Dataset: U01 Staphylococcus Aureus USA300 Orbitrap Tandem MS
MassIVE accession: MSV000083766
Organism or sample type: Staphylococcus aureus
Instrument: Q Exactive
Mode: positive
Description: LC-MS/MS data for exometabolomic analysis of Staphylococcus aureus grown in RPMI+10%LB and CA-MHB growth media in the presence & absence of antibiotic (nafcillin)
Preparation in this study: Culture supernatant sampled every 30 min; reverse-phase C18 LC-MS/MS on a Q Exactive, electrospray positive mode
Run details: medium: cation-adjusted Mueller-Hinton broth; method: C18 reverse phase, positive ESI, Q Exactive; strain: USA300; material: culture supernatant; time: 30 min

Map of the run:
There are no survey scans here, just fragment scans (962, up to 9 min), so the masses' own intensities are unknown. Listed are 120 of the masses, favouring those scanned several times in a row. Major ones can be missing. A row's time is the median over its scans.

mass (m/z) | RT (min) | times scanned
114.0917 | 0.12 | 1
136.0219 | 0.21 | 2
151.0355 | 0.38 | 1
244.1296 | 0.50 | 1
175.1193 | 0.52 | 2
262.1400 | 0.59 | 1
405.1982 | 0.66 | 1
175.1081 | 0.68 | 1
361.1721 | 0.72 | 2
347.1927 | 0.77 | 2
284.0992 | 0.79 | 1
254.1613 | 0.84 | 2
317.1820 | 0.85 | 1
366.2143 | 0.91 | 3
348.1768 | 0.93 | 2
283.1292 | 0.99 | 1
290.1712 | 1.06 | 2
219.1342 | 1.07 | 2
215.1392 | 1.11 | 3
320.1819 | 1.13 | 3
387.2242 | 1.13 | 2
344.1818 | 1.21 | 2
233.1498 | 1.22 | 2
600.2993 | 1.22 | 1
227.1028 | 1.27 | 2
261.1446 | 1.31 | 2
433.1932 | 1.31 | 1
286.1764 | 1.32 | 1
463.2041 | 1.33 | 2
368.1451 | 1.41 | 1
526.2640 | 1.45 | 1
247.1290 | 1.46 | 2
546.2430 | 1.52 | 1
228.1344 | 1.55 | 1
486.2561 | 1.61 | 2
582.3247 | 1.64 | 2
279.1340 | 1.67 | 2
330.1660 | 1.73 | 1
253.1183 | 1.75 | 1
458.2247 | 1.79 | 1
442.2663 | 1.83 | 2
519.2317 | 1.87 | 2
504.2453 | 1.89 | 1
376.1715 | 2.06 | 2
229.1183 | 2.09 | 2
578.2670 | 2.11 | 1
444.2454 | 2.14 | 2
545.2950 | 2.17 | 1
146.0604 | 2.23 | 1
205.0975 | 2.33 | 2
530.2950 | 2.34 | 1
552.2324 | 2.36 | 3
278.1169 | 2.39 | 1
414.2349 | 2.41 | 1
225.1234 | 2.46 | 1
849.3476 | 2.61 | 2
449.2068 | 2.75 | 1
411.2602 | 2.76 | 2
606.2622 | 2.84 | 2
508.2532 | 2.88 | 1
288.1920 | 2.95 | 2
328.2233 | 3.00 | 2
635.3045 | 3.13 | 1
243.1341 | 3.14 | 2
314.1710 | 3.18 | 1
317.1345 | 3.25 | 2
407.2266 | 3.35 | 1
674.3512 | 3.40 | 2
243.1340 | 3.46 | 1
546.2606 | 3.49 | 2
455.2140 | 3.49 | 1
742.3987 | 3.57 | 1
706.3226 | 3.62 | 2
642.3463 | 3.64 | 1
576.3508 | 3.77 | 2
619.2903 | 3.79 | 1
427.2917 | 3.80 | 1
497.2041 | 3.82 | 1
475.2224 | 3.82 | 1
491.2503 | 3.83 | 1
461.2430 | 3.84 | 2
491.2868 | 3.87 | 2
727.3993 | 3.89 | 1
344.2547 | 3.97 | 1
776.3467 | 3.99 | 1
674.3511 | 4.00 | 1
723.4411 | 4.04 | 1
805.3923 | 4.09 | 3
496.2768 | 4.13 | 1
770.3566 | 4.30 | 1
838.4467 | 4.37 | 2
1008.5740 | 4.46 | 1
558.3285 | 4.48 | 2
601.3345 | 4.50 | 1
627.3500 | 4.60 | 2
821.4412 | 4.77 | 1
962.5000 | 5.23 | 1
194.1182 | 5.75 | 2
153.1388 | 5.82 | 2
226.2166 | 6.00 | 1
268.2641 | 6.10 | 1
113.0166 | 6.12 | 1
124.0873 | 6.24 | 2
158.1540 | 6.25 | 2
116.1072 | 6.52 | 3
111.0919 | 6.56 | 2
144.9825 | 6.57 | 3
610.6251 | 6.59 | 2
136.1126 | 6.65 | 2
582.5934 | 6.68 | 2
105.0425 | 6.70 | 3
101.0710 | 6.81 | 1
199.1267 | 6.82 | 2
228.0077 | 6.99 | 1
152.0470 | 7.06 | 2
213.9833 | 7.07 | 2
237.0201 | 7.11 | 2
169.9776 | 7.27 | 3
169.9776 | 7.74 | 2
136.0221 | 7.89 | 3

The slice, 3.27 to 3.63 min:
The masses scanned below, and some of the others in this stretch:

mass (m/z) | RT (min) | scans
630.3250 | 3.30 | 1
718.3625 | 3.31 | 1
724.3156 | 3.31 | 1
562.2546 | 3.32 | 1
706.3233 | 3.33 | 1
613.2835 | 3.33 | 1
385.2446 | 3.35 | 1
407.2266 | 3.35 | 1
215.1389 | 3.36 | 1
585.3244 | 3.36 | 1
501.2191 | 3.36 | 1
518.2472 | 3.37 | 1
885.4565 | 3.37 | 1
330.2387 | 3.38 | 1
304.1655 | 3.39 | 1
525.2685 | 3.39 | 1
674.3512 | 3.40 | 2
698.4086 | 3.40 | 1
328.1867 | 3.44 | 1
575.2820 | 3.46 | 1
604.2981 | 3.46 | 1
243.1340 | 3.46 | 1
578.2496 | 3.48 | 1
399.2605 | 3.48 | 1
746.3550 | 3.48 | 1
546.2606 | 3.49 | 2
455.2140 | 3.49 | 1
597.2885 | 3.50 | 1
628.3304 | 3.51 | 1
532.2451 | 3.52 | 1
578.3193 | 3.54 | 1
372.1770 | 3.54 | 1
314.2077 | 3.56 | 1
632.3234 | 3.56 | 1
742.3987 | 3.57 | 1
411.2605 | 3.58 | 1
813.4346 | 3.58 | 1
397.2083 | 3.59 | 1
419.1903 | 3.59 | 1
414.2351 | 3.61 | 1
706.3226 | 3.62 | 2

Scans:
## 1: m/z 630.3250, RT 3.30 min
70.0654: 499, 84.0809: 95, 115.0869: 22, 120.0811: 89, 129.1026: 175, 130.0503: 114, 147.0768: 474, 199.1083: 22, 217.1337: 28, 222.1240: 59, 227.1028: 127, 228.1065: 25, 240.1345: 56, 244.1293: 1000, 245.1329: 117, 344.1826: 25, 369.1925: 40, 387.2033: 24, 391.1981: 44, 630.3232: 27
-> Likely formula C30H43N7O8 ([M+H]+, ion C30H44N7O8+). Class: Polypeptides.
Peak assignments:
- 70.0654 C4H8N+
- 84.0809 C5H10N+
- 120.0811 C8H10N+
- 129.1026 C6H13N2O+
- 130.0503 C5H8NO3+
- 147.0768 C5H11N2O3+
- 222.1240 C11H16N3O2+
- 227.1028 C10H15N2O4+
- 240.1345 C11H18N3O3+
- 244.1293 C10H18N3O4+
- 391.1981 C19H27N4O5+
- 630.3232 precursor
Candidates for C30H43N7O8 [M+H]+, with the chance of each:
- 0.23 NCCCCC(NC(=O)C1CCC(=O)N1)C(=O)NC(Cc1ccccc1)C(=O)N1CCCC1C(=O)NC(CCC(N)=O)C(=O)O (in silico)
- 0.77 something else

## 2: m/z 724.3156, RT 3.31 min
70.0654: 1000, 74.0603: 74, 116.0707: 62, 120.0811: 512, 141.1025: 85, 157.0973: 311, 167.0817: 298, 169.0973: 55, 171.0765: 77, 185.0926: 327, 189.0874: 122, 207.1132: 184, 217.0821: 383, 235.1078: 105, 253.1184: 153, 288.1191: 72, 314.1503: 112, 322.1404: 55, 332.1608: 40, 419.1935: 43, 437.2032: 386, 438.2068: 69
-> Likely formula C31H45N7O13 ([M+H]+, ion C31H46N7O13+). Class: Polypeptides.
Peak assignments:
- 70.0654 C4H8N+
- 74.0603 C3H8NO+
- 116.0707 C5H10NO2+
- 120.0811 C8H10N+
- 141.1025 C7H13N2O+
- 157.0973 C7H13N2O2+
- 167.0817 C8H11N2O2+
- 169.0973 C8H13N2O2+
- 171.0765 C7H11N2O3+
- 185.0926 C8H13N2O3+
- 189.0874 C7H13N2O4+
- 207.1132 C11H15N2O2+
- 217.0821 C8H13N2O5+
- 235.1078 C12H15N2O3+
- 253.1184 C12H17N2O4+
- 288.1191 C11H18N3O6+
- 314.1503 C17H20N3O3+
- 322.1404 C15H20N3O5+
- 332.1608 C17H22N3O4+
Candidates for C31H45N7O13 [M+H]+, with the chance of each:
- 0.20 CC(NC(=O)C(CC(=O)O)NC(=O)C(N)C(C)O)C(=O)N1CCCC1C(=O)NC(CO)C(=O)NC(Cc1ccccc1)C(=O)NC(CO)C(=O)O (in silico)
- 0.80 something else

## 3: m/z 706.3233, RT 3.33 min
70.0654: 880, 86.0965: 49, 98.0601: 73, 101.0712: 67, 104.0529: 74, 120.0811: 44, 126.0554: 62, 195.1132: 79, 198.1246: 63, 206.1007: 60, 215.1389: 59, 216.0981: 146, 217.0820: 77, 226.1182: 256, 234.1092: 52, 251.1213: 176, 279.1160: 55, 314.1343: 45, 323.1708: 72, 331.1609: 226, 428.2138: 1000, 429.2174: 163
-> Likely formula C32H47N7O9S ([M+H]+, ion C32H48N7O9S+). Class: Polypeptides.
Peak assignments:
- 70.0654 C4H8N+
- 86.0965 C5H12N+
- 98.0601 C5H8NO+
- 101.0712 C4H9N2O+
- 104.0529 C4H10NS+
- 120.0811 C8H10N+
- 126.0554 C6H8NO2+
- 195.1132 C10H15N2O2+
- 198.1246 C9H16N3O2+
- 215.1389 C10H19N2O3+
- 216.0981 C8H14N3O4+
- 217.0820 C8H13N2O5+
- 234.1092 C8H16N3O5+
- 251.1213 C13H19N2OS+
- 279.1160 C14H19N2O2S+
- 323.1708 C14H27O8+
Candidates for C32H47N7O9S [M+H]+, with the chance of each:
- 0.19 CSCCC(N)C(=O)NC(Cc1ccccc1)C(=O)N1CCCC1C(=O)N1CCCC1C(=O)NC(CCC(N)=O)C(=O)NC(CO)C(=O)O (in silico)
- 0.81 something else

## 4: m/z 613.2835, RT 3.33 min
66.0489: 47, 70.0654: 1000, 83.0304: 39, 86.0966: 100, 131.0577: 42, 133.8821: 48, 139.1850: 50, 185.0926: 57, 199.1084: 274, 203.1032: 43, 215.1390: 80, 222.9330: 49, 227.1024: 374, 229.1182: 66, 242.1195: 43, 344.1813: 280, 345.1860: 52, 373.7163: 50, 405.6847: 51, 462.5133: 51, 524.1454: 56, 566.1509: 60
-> Best ion formula, uncertain: C26H41N6O11+.
Peak assignments:
- 70.0654 C4H8N+
- 86.0966 C5H12N+
- 185.0926 C8H13N2O3+
- 199.1084 C9H15N2O3+
- 203.1032 C8H15N2O4+
- 215.1390 C10H19N2O3+
- 227.1024 C10H15N2O4+
- 229.1182 C10H17N2O4+

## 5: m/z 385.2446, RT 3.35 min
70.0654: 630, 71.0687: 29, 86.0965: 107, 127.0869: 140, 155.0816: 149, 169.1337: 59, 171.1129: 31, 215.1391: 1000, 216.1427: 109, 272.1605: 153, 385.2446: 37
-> The ion is C18H33N4O5+.
Peak assignments:
- 70.0654 C4H8N+
- 86.0965 C5H12N+
- 127.0869 C6H11N2O+
- 155.0816 C7H11N2O2+
- 169.1337 C9H17N2O+
- 215.1391 C10H19N2O3+
- 272.1605 C12H22N3O4+
- 385.2446 precursor

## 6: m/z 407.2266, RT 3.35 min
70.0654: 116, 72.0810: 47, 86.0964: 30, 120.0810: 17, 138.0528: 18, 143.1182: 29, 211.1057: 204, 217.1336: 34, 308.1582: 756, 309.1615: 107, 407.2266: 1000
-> Likely formula C18H32N4O5 ([M+Na]+, ion C18H32N4NaO5+). Class: Polypeptides.
Peak assignments:
- 70.0654 C4H8N+
- 72.0810 C4H10N+
- 86.0964 C5H12N+
- 211.1057 C8H16N2NaO3+
- 217.1336 C13H17N2O+
- 308.1582 C13H23N3NaO4+
- 407.2266 precursor
Candidates for C18H32N4O5 [M+Na]+, with the chance of each:
- 0.12 CCC(C)C(N)C(=O)NCC(=O)N1CCCC1C(=O)NC(C(=O)O)C(C)C (in silico)
- 0.12 CC(C)CC(N)C(=O)NCC(=O)N1CCCC1C(=O)NC(C(=O)O)C(C)C (in silico)
- 0.76 something else

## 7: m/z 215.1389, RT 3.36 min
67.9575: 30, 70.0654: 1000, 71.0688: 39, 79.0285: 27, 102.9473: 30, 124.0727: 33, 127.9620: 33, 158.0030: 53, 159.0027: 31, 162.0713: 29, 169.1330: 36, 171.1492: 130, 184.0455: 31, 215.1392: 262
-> Likely formula C10H18N2O3 ([M+H]+, ion C10H19N2O3+).
Peak assignments:
- 70.0654 C4H8N+
- 171.1492 C9H19N2O+
- 215.1392 precursor
Candidates for C10H18N2O3 [M+H]+, with the chance of each:
- 0.16 H-Pro-Val-OH, CC(C)C(NC(=O)C1CCCN1)C(=O)O
- 0.84 something else

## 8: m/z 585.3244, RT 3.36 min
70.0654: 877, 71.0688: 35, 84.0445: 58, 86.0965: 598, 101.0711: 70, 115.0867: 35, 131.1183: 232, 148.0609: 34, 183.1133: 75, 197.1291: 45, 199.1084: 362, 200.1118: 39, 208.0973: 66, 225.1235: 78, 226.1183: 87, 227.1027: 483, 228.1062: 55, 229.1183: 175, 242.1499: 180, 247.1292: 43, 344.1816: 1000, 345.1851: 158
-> Likely formula C26H44N6O9 ([M+H]+, ion C26H45N6O9+). Class: Carboxylic acids and derivatives.
Peak assignments:
- 70.0654 C4H8N+
- 84.0445 C4H6NO+
- 86.0965 C5H12N+
- 101.0711 C4H9N2O+
- 131.1183 C6H15N2O+
- 183.1133 C9H15N2O2+
- 197.1291 C10H17N2O2+
- 199.1084 C9H15N2O3+
- 208.0973 C11H14NO3+
- 225.1235 C11H17N2O3+
- 226.1183 C10H16N3O3+
- 227.1027 C10H15N2O4+
- 229.1183 C10H17N2O4+
- 242.1499 C11H20N3O3+
- 247.1292 C10H19N2O5+
- 344.1816 C15H26N3O6+
Candidates for C26H44N6O9 [M+H]+, with the chance of each:
- 0.10 CC(C)CC(N)C(=O)NC(CCC(N)=O)C(=O)N1CCCC1C(=O)NC(CCC(=O)O)C(=O)NC(C(=O)O)C(C)C (in silico)
- 0.90 something else

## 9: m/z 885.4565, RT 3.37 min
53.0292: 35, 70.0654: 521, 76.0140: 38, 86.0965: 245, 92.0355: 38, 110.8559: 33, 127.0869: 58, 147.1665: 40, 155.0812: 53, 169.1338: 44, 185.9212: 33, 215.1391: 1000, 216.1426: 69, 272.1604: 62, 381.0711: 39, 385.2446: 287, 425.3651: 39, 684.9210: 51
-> By mass alone: 127.0869 C6H11N2O+, 86.0965 C5H12N+, 70.0654 C4H8N+. Formula: undetermined. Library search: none.

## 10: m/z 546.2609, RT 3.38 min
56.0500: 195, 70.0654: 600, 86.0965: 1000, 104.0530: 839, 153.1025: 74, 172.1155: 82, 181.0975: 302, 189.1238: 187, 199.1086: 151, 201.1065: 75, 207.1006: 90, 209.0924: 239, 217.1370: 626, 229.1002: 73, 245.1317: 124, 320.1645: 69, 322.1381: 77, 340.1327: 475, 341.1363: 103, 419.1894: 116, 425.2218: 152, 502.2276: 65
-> Likely formula C23H39N5O8S ([M+H]+, ion C23H40N5O8S+). Class: Polypeptides.
Peak assignments:
- 56.0500 C3H6N+
- 70.0654 C4H8N+
- 86.0965 C5H12N+
- 104.0530 C4H10NS+
- 153.1025 C8H13N2O+
- 172.1155 C9H18NS+
- 181.0975 C9H13N2O2+
- 189.1238 C8H17N2O3+
- 199.1086 C9H15N2O3+
- 201.1065 C9H17N2OS+
- 209.0924 C10H13N2O3+
- 217.1370 C10H21N2OS+
- 229.1002 C10H17N2O2S+
- 245.1317 C11H21N2O2S+
- 340.1327 C15H22N3O4S+
- 419.1894 C21H29N3O4S+•
Candidates for C23H39N5O8S [M+H]+, with the chance of each:
- 0.12 CSCCC(NC(=O)C1CCCN1C(=O)C(N)CCC(=O)O)C(=O)NC(CC(C)C)C(=O)NCC(=O)O (in silico)
- 0.04 CCC(C)C(NC(=O)C(CCSC)NC(=O)C1CCCN1C(=O)C(N)CCC(=O)O)C(=O)NCC(=O)O (in silico)
- 0.84 something else

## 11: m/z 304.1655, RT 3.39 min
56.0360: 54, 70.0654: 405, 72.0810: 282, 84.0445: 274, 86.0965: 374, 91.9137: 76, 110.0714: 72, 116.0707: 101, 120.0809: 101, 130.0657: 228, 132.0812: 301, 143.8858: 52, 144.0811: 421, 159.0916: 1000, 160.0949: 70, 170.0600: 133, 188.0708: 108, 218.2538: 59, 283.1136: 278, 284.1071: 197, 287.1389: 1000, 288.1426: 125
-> [M+H]+ of C16H21N3O3; probably tryptophylvaline, CC(C)C(NC(=O)C(N)Cc1c[nH]c2ccccc12)C(=O)O or a near isomer. Class: Carboxylic acids and derivatives.
Peak assignments:
- 70.0654 C4H8N+
- 72.0810 C4H10N+
- 84.0445 C4H6NO+
- 86.0965 C5H12N+
- 110.0714 C5H8N3+
- 116.0707 C5H10NO2+
- 120.0809 C8H10N+
- 130.0657 C9H8N+
- 132.0812 C9H10N+
- 144.0811 C10H10N+
- 159.0916 C10H11N2+
- 170.0600 C11H8NO+
- 188.0708 C11H10NO2+
- 287.1389 C16H19N2O3+

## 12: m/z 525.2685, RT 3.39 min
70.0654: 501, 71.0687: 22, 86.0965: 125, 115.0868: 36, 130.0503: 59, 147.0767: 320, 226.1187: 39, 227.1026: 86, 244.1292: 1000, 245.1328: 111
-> The ion is C23H37N6O8+. Class: Polypeptides.
Peak assignments:
- 70.0654 C4H8N+
- 86.0965 C5H12N+
- 130.0503 C5H8NO3+
- 147.0767 C5H11N2O3+
- 227.1026 C10H15N2O4+
- 244.1292 C10H18N3O4+

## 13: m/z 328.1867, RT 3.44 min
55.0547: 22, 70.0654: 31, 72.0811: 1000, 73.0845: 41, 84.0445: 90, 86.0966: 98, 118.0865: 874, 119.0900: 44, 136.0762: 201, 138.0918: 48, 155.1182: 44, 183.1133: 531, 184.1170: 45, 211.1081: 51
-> Likely formula C15H25N3O5 ([M+H]+, ion C15H26N3O5+).
Peak assignments:
- 72.0811 C4H10N+
- 84.0445 C4H6NO+
- 86.0966 C5H12N+
- 118.0865 C5H12NO2+
- 136.0762 C8H10NO+
- 138.0918 C8H12NO+
- 155.1182 C8H15N2O+
- 183.1133 C9H15N2O2+
- 211.1081 C10H15N2O3+
Candidates, with the chance of each:
- 0.19 CC(C)C(NC(=O)C(NC(=O)C1CCC(=O)N1)C(C)C)C(=O)O as [M+H]+ (in silico)
- 0.11 Glu-Val-Val, CC(C)C(NC(=O)C(NC(=O)C(N)CCC(=O)O)C(C)C)C(=O)O as [M+H-H2O]+
- 0.70 something else

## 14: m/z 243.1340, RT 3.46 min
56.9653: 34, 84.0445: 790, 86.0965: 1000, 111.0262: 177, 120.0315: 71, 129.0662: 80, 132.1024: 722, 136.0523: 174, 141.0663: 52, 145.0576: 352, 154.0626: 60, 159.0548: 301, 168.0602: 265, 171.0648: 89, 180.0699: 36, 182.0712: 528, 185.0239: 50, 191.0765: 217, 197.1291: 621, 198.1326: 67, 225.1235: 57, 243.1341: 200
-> Likely formula C11H18N2O4 ([M+H]+, ion C11H19N2O4+). Class: Carboxylic acids and derivatives.
Peak assignments:
- 84.0445 C4H6NO+
- 86.0965 C5H12N+
- 129.0662 C5H9N2O2+
- 132.1024 C6H14NO2+
- 136.0523 C8H8O2+•
- 141.0663 C6H9N2O2+
- 159.0548 C9H7N2O+
- 171.0648 C8H11O4+
- 197.1291 C10H17N2O2+
- 225.1235 C11H17N2O3+
- 243.1341 precursor

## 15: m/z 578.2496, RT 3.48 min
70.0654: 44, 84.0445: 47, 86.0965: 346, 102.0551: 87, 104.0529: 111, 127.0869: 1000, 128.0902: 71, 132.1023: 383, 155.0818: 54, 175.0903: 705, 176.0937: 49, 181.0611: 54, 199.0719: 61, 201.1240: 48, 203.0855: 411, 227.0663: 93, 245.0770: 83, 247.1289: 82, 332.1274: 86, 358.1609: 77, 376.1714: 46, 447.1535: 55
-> Likely formula C23H39N5O10S ([M+H]+, ion C23H40N5O10S+). Class: Carboxylic acids and derivatives.
Peak assignments:
- 70.0654 C4H8N+
- 84.0445 C4H6NO+
- 86.0965 C5H12N+
- 102.0551 C4H8NO2+
- 104.0529 C4H10NS+
- 127.0869 C6H11N2O+
- 132.1023 C6H14NO2+
- 155.0818 C7H11N2O2+
- 175.0903 C7H15N2OS+
- 181.0611 C8H9N2O3+
- 199.0719 C8H11N2O4+
- 201.1240 C9H17N2O3+
- 227.0663 C9H11N2O5+
- 245.0770 C9H13N2O6+
- 247.1289 C10H19N2O5+
- 332.1274 C13H22N3O5S+
- 358.1609 C15H24N3O7+
- 376.1714 C15H26N3O8+
Candidates for C23H39N5O10S [M+H]+, with the chance of each:
- 0.10 CCC(C)C(NC(=O)C(CC(=O)O)NC(=O)C(CCC(=O)O)NC(=O)C(CCSC)NC(=O)C(C)N)C(=O)O (in silico)
- 0.90 something else

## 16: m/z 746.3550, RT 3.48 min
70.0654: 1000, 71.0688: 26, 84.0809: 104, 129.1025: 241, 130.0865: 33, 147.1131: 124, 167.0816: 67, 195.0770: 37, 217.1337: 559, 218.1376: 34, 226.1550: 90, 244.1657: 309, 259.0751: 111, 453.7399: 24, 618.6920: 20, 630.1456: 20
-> The ion is C35H52N7O9S+.
Peak assignments:
- 70.0654 C4H8N+
- 84.0809 C5H10N+
- 129.1025 C6H13N2O+
- 147.1131 C6H15N2O2+
- 167.0816 C8H11N2O2+
- 217.1337 C13H17N2O+
- 226.1550 C11H20N3O2+
- 244.1657 C11H22N3O3+

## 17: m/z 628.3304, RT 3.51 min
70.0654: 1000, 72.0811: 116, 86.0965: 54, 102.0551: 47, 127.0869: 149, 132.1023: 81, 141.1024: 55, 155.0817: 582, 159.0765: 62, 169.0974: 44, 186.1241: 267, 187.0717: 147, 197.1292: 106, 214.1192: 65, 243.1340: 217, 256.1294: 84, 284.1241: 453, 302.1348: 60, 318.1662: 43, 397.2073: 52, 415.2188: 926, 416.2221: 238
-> Likely formula C27H45N7O10 ([M+H]+, ion C27H46N7O10+). Class: Carboxylic acids and derivatives.
Peak assignments:
- 70.0654 C4H8N+
- 72.0811 C4H10N+
- 86.0965 C5H12N+
- 102.0551 C4H8NO2+
- 127.0869 C6H11N2O+
- 132.1023 C6H14NO2+
- 141.1024 C7H13N2O+
- 155.0817 C7H11N2O2+
- 159.0765 C6H11N2O3+
- 169.0974 C8H13N2O2+
- 186.1241 C8H16N3O2+
- 187.0717 C7H11N2O4+
- 197.1292 C10H17N2O2+
- 214.1192 C9H16N3O3+
- 243.1340 C11H19N2O4+
- 256.1294 C11H18N3O4+
- 284.1241 C12H18N3O5+
- 302.1348 C12H20N3O6+
- 318.1662 C13H24N3O6+
- 397.2073 C17H33O10+
- 415.2188 C18H31N4O7+

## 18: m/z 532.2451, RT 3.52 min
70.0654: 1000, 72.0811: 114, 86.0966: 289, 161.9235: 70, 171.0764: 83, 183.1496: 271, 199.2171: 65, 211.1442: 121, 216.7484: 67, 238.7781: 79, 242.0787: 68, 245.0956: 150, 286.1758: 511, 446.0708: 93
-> Likely formula C22H37N5O8S ([M+H]+, ion C22H38N5O8S+).
Peak assignments:
- 70.0654 C4H8N+
- 72.0811 C4H10N+
- 86.0966 C5H12N+
- 171.0764 C7H11N2O3+
- 183.1496 C10H19N2O+
- 199.2171 C12H27N2+
- 211.1442 C11H19N2O2+
- 245.0956 C10H17N2O3S+

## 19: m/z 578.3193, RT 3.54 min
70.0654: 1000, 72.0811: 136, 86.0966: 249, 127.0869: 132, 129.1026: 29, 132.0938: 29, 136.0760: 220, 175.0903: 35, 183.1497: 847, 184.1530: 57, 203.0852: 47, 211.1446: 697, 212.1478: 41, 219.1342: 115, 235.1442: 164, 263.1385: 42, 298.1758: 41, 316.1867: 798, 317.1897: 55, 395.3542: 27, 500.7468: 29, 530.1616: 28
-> Likely formula C28H43N5O8 ([M+H]+, ion C28H44N5O8+).
Peak assignments:
- 70.0654 C4H8N+
- 72.0811 C4H10N+
- 86.0966 C5H12N+
- 127.0869 C6H11N2O+
- 136.0760 C8H10NO+
- 183.1497 C10H19N2O+
- 203.0852 C16H11+
- 211.1446 C11H19N2O2+
- 219.1342 C9H19N2O4+
- 235.1442 C13H19N2O2+
- 316.1867 C14H26N3O5+

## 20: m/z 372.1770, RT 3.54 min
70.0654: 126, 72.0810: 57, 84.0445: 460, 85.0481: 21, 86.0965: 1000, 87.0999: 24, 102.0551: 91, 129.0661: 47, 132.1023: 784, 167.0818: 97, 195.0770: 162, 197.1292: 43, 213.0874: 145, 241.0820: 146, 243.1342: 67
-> The ion is C16H26N3O7+. Class: Carboxylic acids and derivatives.
Peak assignments:
- 70.0654 C4H8N+
- 72.0810 C4H10N+
- 84.0445 C4H6NO+
- 86.0965 C5H12N+
- 102.0551 C4H8NO2+
- 129.0661 C5H9N2O2+
- 132.1023 C6H14NO2+
- 167.0818 C8H11N2O2+
- 195.0770 C9H11N2O3+
- 197.1292 C10H17N2O2+
- 213.0874 C9H13N2O4+
- 241.0820 C10H13N2O5+
- 243.1342 C11H19N2O4+
Candidates for C16H27N3O8 [M+H-H2O]+, with the chance of each:
- 0.10 Glu-Glu-Leu, CC(C)CC(NC(=O)C(CCC(=O)O)NC(=O)C(N)CCC(=O)O)C(=O)O
- 0.04 Glu-Glu-Ile, CCC(C)C(NC(=O)C(CCC(=O)O)NC(=O)C(N)CCC(=O)O)C(=O)O
- 0.86 something else

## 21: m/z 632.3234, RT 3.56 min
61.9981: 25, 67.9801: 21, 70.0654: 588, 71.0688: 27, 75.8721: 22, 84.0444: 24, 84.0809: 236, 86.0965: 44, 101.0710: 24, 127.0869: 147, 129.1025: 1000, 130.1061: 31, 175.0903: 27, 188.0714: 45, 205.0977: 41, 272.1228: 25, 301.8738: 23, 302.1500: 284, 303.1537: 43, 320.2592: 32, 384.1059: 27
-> The ion is C30H46N7O6S+. Class: Polypeptides.
Peak assignments:
- 70.0654 C4H8N+
- 84.0809 C5H10N+
- 86.0965 C5H12N+
- 127.0869 C6H11N2O+
- 129.1025 C6H13N2O+
- 205.0977 C11H13N2O2+

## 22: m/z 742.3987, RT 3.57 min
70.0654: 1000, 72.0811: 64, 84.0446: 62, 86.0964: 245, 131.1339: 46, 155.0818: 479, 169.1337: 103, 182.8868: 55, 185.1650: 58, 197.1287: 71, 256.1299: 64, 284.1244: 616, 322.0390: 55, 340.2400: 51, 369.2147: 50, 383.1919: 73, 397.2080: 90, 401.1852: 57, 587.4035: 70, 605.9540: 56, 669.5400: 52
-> Likely formula C33H55N7O12 ([M+H]+, ion C33H56N7O12+).
Peak assignments:
- 70.0654 C4H8N+
- 72.0811 C4H10N+
- 84.0446 C4H6NO+
- 86.0964 C5H12N+
- 155.0818 C7H11N2O2+
- 169.1337 C9H17N2O+
- 185.1650 C10H21N2O+
- 197.1287 C10H17N2O2+
- 256.1299 C11H18N3O4+
- 284.1244 C12H18N3O5+
- 340.2400 C21H30N3O+
- 369.2147 C17H29N4O5+
- 383.1919 C16H31O10+

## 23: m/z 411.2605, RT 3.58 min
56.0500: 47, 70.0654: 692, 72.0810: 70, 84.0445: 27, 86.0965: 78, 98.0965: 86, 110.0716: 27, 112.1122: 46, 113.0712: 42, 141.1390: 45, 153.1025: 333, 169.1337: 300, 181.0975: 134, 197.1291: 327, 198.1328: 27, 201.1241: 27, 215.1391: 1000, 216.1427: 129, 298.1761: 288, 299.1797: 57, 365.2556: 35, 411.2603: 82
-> Likely formula C20H34N4O5 ([M+H]+, ion C20H35N4O5+).
Peak assignments:
- 56.0500 C3H6N+
- 70.0654 C4H8N+
- 72.0810 C4H10N+
- 86.0965 C5H12N+
- 98.0965 C6H12N+
- 112.1122 C7H14N+
- 113.0712 C5H9N2O+
- 141.1390 C8H17N2+
- 153.1025 C8H13N2O+
- 169.1337 C9H17N2O+
- 181.0975 C9H13N2O2+
- 197.1291 C10H17N2O2+
- 215.1391 C10H19N2O3+
- 298.1761 C14H24N3O4+
- 411.2603 precursor

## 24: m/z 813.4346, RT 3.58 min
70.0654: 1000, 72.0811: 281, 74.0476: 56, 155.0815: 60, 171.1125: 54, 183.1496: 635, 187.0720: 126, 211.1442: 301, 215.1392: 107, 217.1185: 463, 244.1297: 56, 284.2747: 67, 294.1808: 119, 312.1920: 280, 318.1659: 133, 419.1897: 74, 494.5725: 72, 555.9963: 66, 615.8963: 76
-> Likely formula C36H60N8O13 ([M+H]+, ion C36H61N8O13+). Class: Polypeptides.
Peak assignments:
- 70.0654 C4H8N+
- 72.0811 C4H10N+
- 155.0815 C7H11N2O2+
- 171.1125 C8H15N2O2+
- 183.1496 C10H19N2O+
- 187.0720 C7H11N2O4+
- 211.1442 C11H19N2O2+
- 215.1392 C10H19N2O3+
- 217.1185 C9H17N2O4+
- 244.1297 C10H18N3O4+
- 294.1808 C13H22N6O2+•
- 312.1920 C15H26N3O4+
- 318.1659 C13H24N3O6+
- 419.1897 C15H27N6O8+

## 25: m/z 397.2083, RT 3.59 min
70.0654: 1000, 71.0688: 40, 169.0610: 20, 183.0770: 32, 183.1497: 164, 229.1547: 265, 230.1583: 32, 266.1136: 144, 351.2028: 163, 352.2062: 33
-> Likely formula C18H28N4O6 ([M+H]+, ion C18H29N4O6+). Class: Polypeptides.
Peak assignments:
- 70.0654 C4H8N+
- 183.1497 C10H19N2O+
- 229.1547 C11H21N2O3+
- 266.1136 C12H16N3O4+
- 351.2028 C17H27N4O4+
Candidates for C18H28N4O6 [M+H]+, with the chance of each:
- 0.11 CCC(C)C(NC(=O)C1CCCN1C(=O)CNC(=O)C1CCC(=O)N1)C(=O)O (in silico)
- 0.03 CC(C)CC(NC(=O)C1CCCN1C(=O)CNC(=O)C1CCC(=O)N1)C(=O)O (in silico)
- 0.86 something else

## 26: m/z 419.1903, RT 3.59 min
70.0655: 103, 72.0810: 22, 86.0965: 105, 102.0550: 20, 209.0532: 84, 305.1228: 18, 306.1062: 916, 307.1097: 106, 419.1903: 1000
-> Appears at about the same time as scan 25, and together they fit one molecule, C18H28N4O6, as [M+H]+ there and [M+Na]+ here. So this ion is probably C18H28N4NaO6+.
Peak assignments:
- 70.0655 C4H8N+
- 86.0965 C5H12N+
- 209.0532 C7H10N2NaO4+
- 306.1062 C12H17N3NaO5+
- 419.1903 precursor
Candidates for C18H28N4O6 [M+Na]+, with the chance of each:
- 0.10 CCC(C)C(NC(=O)C1CCCN1C(=O)CNC(=O)C1CCC(=O)N1)C(=O)O (in silico)
- 0.04 CC(C)CC(NC(=O)C1CCCN1C(=O)CNC(=O)C1CCC(=O)N1)C(=O)O (in silico)
- 0.86 something else

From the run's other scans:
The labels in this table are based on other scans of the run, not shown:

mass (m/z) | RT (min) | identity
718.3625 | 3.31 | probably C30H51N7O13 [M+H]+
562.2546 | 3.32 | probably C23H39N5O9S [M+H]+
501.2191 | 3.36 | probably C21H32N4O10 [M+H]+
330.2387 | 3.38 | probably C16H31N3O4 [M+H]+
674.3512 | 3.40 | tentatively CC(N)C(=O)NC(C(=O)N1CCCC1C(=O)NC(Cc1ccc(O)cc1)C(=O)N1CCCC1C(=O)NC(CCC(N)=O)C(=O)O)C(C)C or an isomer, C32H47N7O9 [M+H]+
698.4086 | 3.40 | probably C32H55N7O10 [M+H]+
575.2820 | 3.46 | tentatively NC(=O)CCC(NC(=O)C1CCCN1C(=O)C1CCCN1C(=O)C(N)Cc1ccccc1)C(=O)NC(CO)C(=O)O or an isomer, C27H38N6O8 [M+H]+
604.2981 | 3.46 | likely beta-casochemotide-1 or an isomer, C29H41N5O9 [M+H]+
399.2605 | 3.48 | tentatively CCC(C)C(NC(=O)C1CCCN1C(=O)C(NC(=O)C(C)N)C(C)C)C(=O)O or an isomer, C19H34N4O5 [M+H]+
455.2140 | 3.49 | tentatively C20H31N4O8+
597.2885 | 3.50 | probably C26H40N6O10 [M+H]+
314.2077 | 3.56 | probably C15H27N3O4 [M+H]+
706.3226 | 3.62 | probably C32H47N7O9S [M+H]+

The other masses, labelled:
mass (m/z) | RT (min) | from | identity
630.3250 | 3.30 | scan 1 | probably C30H43N7O8 [M+H]+
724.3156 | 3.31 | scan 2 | probably C31H45N7O13 [M+H]+
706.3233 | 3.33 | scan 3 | probably C32H47N7O9S [M+H]+
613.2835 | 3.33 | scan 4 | tentatively C26H41N6O11+
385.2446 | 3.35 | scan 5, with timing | probably [M+H]+ of the molecule that gives 407.2266 (C18H32N4O5)
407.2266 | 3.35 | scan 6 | probably C18H32N4O5 [M+Na]+
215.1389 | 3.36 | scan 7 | probably C10H18N2O3 [M+H]+
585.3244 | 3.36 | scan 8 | probably C26H44N6O9 [M+H]+
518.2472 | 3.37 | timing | probably [M+NH4]+ of the molecule that gives 501.2191 (C21H32N4O10)
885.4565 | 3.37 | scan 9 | not assigned
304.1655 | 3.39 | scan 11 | likely tryptophylvaline or an isomer, C16H21N3O3 [M+H]+
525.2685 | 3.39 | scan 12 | C23H37N6O8+
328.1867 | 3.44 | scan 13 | probably C15H25N3O5 [M+H]+
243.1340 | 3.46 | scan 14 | probably C11H18N2O4 [M+H]+
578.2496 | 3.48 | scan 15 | probably C23H39N5O10S [M+H]+
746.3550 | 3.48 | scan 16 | C35H52N7O9S+
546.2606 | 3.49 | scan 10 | probably C23H39N5O8S [M+H]+
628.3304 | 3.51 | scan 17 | probably C27H45N7O10 [M+H]+
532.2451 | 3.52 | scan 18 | probably C22H37N5O8S [M+H]+
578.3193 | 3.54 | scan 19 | probably C28H43N5O8 [M+H]+
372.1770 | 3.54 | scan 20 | C16H26N3O7+
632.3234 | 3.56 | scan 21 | C30H46N7O6S+
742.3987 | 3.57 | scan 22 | probably C33H55N7O12 [M+H]+
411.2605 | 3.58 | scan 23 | probably C20H34N4O5 [M+H]+
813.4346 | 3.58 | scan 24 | probably C36H60N8O13 [M+H]+
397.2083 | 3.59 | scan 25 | probably C18H28N4O6 [M+H]+
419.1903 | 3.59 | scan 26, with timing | probably [M+Na]+ of the molecule that gives 397.2083 (C18H28N4O6)
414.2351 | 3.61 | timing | probably [M+NH4]+ of the molecule that gives 397.2083 (C18H28N4O6)

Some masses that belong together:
- At 3.35 min, 2 masses probably come from one molecule, C18H32N4O5: 407.2266 [M+Na]+ and 385.2446 [M+H]+.
- At 3.36 min, 2 masses probably come from one molecule, C21H32N4O10: 501.2191 [M+H]+ and 518.2472 [M+NH4]+.
- At 3.59 min, 3 masses probably come from one molecule, C18H28N4O6: 397.2083 [M+H]+, 419.1903 [M+Na]+ and 414.2351 [M+NH4]+.